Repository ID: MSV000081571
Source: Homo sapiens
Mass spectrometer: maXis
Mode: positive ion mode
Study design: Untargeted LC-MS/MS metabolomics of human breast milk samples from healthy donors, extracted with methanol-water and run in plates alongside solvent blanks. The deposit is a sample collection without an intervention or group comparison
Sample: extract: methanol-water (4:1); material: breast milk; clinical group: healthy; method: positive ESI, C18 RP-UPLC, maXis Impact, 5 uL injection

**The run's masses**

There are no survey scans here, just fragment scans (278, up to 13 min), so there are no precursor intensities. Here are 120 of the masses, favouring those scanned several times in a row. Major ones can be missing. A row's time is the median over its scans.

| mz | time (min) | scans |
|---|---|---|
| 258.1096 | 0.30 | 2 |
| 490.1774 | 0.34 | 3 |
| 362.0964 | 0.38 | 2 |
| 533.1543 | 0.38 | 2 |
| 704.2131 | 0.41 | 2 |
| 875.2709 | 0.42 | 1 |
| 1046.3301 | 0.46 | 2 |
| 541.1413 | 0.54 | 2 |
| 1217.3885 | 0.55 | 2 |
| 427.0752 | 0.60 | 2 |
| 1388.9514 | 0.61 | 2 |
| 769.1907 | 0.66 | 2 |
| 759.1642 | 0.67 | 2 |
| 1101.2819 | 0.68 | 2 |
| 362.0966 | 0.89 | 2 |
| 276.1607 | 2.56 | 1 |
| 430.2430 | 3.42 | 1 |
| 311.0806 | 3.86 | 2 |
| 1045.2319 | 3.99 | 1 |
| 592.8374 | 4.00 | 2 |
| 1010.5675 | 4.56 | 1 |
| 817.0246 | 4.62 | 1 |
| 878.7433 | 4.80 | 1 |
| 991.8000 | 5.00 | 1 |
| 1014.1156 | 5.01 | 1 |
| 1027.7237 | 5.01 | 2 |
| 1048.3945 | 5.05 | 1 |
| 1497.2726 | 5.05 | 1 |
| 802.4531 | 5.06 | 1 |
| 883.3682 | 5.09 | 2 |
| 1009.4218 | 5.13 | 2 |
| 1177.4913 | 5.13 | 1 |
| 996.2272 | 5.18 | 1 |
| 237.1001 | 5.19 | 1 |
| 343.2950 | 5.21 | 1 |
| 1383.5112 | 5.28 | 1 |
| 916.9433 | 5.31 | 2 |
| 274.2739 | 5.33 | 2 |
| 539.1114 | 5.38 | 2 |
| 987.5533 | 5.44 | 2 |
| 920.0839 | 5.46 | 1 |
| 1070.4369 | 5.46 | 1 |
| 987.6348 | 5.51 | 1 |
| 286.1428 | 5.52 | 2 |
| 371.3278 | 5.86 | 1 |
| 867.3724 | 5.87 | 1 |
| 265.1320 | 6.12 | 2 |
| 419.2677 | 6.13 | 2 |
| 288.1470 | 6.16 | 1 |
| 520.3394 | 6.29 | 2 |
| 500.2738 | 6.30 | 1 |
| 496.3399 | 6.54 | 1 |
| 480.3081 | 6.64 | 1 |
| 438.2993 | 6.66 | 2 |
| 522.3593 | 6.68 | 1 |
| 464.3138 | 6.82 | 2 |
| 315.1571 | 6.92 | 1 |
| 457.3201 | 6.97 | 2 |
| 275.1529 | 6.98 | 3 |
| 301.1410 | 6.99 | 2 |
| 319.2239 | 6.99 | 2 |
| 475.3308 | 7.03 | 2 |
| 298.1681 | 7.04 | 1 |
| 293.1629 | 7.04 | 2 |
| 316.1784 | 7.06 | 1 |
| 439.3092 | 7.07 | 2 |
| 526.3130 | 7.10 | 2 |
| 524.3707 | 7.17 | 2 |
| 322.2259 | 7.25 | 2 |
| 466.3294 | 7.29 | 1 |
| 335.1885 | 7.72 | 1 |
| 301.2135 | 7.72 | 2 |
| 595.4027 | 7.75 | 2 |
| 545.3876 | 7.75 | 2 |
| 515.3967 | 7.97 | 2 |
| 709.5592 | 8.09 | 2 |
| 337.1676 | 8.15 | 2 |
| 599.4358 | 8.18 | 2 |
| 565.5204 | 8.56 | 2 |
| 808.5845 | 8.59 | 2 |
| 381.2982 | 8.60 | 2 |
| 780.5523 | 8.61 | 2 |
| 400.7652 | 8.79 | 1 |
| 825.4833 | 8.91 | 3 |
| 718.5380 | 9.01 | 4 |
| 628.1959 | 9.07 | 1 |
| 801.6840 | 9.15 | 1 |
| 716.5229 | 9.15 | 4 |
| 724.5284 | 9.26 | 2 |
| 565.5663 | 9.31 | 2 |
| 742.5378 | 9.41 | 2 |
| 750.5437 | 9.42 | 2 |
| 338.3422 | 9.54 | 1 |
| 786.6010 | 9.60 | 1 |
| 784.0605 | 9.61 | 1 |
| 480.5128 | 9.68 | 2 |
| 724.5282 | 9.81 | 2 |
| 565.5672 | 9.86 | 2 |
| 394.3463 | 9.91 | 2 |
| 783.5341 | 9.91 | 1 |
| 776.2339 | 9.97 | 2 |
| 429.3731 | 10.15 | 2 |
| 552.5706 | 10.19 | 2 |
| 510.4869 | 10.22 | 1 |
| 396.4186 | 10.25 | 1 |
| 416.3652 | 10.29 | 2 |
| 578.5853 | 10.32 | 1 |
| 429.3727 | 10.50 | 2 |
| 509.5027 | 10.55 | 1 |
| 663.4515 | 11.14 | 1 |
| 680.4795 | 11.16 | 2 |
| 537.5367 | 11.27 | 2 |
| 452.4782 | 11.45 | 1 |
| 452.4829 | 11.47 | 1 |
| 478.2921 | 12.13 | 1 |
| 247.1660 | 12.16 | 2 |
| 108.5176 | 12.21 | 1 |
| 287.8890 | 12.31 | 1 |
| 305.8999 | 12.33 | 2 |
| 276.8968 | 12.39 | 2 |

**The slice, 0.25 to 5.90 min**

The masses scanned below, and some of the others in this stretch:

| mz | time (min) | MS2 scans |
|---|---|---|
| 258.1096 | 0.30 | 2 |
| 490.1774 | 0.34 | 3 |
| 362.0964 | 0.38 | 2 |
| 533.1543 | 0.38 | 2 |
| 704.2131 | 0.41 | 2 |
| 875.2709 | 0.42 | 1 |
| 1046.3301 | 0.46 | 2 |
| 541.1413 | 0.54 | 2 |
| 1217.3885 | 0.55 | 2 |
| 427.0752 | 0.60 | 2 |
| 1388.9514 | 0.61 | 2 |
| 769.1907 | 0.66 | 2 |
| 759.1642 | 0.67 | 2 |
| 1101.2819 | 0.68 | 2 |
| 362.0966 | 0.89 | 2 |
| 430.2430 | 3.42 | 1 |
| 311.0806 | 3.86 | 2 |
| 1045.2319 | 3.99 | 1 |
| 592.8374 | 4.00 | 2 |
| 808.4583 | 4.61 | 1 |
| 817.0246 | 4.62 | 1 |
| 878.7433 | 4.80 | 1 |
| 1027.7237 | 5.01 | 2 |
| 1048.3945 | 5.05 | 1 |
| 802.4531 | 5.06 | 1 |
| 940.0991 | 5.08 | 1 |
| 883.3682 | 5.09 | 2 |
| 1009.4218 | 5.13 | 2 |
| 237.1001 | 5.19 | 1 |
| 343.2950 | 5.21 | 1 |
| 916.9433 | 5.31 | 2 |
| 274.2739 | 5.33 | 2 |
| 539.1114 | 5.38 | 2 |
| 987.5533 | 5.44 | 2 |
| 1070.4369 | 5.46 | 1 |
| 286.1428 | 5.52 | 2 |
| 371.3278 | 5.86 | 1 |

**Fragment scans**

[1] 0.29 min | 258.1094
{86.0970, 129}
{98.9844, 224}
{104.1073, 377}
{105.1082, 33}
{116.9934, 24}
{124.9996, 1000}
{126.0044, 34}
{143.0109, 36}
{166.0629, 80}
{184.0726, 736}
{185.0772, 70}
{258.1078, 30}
C8H20NO6P, seen as [M+H]+. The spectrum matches Glycero-3-phosphocholine, C[N+](C)(C)CCOP(=O)([O-])OCC(O)CO (MSI level 2). Compound class: Glycerophospholipids.
Annotated peaks:
- 86.0970 C5H12N+
- 98.9844 H4O4P+
- 104.1073 C5H14NO+ choline
- 124.9996 C2H6O4P+
- 166.0629 C5H13NO3P+ (*P(=O)([O-])OCC[N+](C)(C)C)
- 184.0726 C5H15NO4P+ phosphocholine head group
- 258.1078 C8H21NO6P+ (precursor)

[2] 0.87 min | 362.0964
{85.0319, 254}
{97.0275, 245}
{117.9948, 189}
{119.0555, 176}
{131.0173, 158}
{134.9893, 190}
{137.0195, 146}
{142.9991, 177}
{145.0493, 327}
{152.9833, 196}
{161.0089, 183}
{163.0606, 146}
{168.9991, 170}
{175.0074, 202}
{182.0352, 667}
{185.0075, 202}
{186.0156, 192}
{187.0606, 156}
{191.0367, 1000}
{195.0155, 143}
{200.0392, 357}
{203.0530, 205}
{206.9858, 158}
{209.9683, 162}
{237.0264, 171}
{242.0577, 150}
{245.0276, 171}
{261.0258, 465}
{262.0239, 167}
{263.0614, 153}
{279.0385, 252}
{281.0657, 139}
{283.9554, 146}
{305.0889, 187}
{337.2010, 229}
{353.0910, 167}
No annotation.

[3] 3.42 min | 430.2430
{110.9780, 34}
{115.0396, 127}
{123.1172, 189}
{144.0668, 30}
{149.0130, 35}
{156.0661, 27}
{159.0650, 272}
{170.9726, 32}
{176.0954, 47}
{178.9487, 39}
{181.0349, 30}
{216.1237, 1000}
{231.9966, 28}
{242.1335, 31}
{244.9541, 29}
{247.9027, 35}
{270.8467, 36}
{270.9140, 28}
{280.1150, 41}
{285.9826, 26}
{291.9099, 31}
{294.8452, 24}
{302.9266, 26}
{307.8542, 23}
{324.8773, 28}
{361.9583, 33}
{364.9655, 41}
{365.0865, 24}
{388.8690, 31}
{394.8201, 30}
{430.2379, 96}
Likely COC(=O)CCC(=O)OCCN1C(C)(C)CC(OC(=O)CCC(=O)OC)CC1(C)C (C21H35NO8, [M+H]+). (p = 0.74).
Annotated peaks:
- 115.0396 C5H7O3+ (*C(=O)CCC(=O)OC)
- 123.1172 C9H15+
- 159.0650 C7H11O4+ (*CCOC(=O)CCC(=O)OC)
- 216.1237 C10H18NO4+
- 430.2379 C21H36NO8+ (precursor)
Chance of each structure for C21H35NO8 [M+H]+:
- COC(=O)CCC(=O)OCCN1C(C)(C)CC(OC(=O)CCC(=O)OC)CC1(C)C: 0.74
- not listed: 0.26

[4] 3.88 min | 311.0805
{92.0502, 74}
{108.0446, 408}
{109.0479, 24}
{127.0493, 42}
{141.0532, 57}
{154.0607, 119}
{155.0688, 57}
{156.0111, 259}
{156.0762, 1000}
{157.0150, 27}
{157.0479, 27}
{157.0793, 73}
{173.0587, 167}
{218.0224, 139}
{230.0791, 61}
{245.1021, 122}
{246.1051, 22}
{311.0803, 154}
Likely Sulfadimethoxine, COc1cc(NS(=O)(=O)c2ccc(N)cc2)nc(OC)n1 (C12H14N4O4S, [M+H]+). (p = 0.78). Class: Benzene and substituted derivatives.
Annotated peaks:
- 92.0502 C6H6N+ (*c1ccc(N)cc1)
- 108.0446 C6H6NO+
- 127.0493 C5H7N2O2+
- 154.0607 C6H8N3O2+ (*Nc1cc(OC)nc(OC)n1)
- 156.0111 C6H6NO2S+ (*S(=O)(=O)c1ccc(N)cc1)
- 156.0762 C6H10N3O2+ (*Nc1cc(OC)nc(OC)n1)
- 218.0224 C6H8N3O4S+ (*S(=O)(=O)Nc1cc(OC)nc(OC)n1)
- 245.1021 C12H13N4O2+ (loss of H2O2S)
- 311.0803 C12H15N4O4S+ (precursor)
Chance of each structure for C12H14N4O4S [M+H]+:
- Sulfadimethoxine, COc1cc(NS(=O)(=O)c2ccc(N)cc2)nc(OC)n1: 0.78
- sulphamoprine, COc1cc(OC)nc(NS(=O)(=O)c2ccc(N)cc2)n1: 0.09
- Sulfadoxine, COc1ncnc(NS(=O)(=O)c2ccc(N)cc2)c1OC: 0.05
- not listed: 0.08

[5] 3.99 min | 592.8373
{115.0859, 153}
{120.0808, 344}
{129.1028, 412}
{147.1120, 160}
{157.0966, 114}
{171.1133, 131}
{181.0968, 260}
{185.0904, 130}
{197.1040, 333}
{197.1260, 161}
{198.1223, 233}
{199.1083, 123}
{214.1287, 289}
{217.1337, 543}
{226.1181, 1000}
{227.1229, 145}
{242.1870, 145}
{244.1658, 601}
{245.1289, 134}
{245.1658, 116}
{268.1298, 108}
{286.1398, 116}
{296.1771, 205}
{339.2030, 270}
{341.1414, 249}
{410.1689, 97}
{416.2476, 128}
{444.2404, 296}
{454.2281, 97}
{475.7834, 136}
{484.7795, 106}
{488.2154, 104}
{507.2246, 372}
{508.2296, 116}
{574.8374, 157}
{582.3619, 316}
Low-mass fragments fit 147.1120 C6H15N2O2+, 129.1028 C6H13N2O+, 120.0808 C8H10N+, 115.0859 C5H11N2O+.

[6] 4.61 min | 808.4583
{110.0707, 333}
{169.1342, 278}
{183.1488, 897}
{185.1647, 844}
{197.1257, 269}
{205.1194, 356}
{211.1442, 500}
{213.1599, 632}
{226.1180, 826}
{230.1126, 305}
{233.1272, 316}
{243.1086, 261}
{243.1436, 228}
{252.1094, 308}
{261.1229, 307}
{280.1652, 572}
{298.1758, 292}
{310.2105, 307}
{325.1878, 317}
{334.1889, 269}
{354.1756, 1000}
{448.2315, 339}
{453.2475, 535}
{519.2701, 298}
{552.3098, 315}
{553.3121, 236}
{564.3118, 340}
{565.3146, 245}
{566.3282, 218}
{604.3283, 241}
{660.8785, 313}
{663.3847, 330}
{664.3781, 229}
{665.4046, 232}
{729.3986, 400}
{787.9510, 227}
Low-mass fragments fit 169.1342 C9H17N2O+, 110.0707 C5H8N3+.

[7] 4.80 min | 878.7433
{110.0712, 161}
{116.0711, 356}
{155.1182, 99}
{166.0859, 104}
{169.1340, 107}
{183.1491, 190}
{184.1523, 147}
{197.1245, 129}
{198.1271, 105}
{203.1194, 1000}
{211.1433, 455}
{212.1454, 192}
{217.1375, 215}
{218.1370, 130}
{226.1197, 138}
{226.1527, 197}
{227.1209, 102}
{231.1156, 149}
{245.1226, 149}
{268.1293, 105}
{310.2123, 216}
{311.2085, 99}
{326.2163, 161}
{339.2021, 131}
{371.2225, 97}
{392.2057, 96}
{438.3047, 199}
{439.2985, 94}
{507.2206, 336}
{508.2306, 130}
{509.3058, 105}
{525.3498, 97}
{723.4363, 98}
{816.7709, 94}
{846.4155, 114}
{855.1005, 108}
Low-mass fragments fit 169.1340 C9H17N2O+, 155.1182 C8H15N2O+, 116.0711 C5H10NO2+.

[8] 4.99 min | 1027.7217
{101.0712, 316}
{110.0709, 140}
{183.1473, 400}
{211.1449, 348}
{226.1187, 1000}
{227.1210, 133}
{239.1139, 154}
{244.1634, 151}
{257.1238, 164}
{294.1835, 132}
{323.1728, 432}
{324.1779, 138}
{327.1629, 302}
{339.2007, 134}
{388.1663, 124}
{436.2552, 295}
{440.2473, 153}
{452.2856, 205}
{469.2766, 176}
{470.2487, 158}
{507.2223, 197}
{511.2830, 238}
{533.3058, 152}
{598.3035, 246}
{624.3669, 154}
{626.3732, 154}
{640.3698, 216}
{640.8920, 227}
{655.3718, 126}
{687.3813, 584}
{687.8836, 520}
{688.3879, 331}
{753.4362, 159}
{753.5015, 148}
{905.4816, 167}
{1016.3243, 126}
Low-mass fragments fit 110.0709 C5H8N3+, 101.0712 C4H9N2O+.

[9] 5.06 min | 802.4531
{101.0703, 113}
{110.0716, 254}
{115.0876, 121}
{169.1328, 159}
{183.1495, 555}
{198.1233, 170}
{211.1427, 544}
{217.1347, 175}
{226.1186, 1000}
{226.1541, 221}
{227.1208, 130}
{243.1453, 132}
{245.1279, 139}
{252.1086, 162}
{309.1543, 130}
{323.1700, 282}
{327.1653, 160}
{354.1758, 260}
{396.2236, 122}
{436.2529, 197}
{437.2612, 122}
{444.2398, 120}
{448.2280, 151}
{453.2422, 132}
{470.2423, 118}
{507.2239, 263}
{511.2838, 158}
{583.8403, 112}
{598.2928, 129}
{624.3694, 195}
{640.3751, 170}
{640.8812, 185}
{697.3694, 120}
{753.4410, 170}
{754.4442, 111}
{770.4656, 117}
Low-mass fragments fit 101.0703 C4H9N2O+.

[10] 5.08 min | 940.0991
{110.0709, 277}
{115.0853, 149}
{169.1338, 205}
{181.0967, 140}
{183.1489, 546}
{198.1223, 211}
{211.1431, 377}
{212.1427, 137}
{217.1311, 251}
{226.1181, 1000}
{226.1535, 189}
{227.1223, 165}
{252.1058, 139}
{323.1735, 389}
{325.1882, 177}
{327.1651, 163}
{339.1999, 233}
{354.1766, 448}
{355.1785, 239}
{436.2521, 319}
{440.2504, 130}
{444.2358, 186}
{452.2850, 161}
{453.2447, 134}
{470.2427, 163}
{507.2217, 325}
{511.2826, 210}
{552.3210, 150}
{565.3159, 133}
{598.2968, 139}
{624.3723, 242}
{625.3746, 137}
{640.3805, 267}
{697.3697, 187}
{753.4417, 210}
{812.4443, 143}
Low-mass fragments fit 169.1338 C9H17N2O+, 110.0709 C5H8N3+.

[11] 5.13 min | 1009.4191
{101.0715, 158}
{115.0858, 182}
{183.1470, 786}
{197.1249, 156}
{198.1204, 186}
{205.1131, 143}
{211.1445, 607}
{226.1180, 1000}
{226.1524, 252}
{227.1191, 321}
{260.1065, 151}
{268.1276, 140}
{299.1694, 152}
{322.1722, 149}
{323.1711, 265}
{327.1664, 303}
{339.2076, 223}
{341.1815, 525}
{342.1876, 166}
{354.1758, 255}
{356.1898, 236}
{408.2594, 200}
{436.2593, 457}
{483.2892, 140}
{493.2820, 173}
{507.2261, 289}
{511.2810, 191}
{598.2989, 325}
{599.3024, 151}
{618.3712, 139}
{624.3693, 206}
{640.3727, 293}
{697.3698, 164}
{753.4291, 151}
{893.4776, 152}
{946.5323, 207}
Low-mass fragments fit 115.0858 C5H11N2O+, 101.0715 C4H9N2O+.

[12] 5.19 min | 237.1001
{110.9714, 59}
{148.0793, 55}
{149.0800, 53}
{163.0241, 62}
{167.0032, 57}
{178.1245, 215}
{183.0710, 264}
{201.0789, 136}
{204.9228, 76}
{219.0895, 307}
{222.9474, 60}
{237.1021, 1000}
Neutral losses: H2O to 219.0895, 2 H2O to 201.0789.

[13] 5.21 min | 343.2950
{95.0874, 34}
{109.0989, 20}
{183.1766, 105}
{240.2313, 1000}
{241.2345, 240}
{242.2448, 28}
Ion formula C19H39N2O3+; adduct and structure open. (p = 0.96). Class: Carboxylic acids and derivatives. This scan alone may not settle the call.
Annotated peaks:
- 240.2313 C15H30NO+

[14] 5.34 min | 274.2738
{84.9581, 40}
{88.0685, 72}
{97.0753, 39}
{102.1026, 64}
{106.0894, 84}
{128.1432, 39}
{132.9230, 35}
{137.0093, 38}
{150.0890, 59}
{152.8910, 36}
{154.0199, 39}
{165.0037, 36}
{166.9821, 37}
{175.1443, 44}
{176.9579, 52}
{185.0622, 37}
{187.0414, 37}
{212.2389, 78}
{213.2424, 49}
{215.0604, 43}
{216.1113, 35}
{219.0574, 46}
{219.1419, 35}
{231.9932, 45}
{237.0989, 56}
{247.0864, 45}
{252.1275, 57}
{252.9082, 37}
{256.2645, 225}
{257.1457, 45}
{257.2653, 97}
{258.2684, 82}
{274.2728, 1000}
Tentative composition C16H36NO2+.

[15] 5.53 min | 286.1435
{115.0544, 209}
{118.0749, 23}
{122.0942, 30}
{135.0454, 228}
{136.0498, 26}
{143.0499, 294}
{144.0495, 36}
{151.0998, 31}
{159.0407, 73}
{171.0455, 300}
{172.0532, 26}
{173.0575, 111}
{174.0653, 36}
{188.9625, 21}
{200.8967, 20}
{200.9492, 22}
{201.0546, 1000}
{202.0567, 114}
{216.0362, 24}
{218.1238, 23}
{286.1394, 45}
Ion formula C17H20NO3+; adduct and structure open. (p = 0.98). Class: Benzodioxoles. This scan alone may not settle the call.
Annotated peaks:
- 115.0544 C9H7+
- 143.0499 C10H7O+
- 201.0546 C12H9O3+ (loss of C5H11N)

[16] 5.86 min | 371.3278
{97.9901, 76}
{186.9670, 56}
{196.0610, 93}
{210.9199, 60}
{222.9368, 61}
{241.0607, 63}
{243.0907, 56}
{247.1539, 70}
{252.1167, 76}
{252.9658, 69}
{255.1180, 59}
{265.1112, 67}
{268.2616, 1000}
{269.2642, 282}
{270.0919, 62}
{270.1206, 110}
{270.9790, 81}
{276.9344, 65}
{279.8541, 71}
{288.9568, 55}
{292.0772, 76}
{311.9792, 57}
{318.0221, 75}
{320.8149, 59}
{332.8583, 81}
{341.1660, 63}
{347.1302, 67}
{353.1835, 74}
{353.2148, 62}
Tentative composition C21H43N2O3+. This scan alone may not settle the call. (p = 0.78).
Annotated peaks:
- 268.2616 C17H34NO+

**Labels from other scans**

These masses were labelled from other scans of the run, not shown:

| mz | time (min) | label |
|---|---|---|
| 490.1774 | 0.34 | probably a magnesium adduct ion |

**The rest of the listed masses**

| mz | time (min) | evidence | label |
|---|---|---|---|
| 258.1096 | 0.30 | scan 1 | putatively Glycero-3-phosphocholine, C8H20NO6P [M+H]+ |
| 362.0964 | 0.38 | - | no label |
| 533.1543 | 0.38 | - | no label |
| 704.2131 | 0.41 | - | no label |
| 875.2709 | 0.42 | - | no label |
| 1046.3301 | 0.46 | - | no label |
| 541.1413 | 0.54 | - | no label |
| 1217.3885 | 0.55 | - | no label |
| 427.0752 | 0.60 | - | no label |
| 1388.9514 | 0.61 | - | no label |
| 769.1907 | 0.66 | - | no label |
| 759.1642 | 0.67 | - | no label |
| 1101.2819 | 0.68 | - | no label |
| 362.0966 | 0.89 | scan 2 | no label |
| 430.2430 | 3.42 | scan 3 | likely COC(=O)CCC(=O)OCCN1C(C)(C)CC(OC(=O)CCC(=O)OC)CC1(C)C, C21H35NO8 [M+H]+, usually a lab contaminant |
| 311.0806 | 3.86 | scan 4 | likely Sulfadimethoxine, C12H14N4O4S [M+H]+, often an added standard |
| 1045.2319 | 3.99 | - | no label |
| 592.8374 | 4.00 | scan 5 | no label |
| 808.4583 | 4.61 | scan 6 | no label |
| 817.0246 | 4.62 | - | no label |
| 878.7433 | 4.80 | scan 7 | no label |
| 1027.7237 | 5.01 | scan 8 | no label |
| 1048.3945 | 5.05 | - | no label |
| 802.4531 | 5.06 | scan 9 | no label |
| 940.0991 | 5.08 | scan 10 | no label |
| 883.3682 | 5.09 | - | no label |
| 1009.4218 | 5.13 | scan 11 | no label |
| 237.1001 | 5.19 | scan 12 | no label |
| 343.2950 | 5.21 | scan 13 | probably C19H39N2O3+ |
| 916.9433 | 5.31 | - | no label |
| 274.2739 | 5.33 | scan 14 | tentatively C16H36NO2+ |
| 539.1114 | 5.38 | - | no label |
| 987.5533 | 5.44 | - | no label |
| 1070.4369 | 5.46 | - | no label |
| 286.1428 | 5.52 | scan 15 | probably C17H20NO3+ |
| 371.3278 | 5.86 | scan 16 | tentatively C21H43N2O3+ |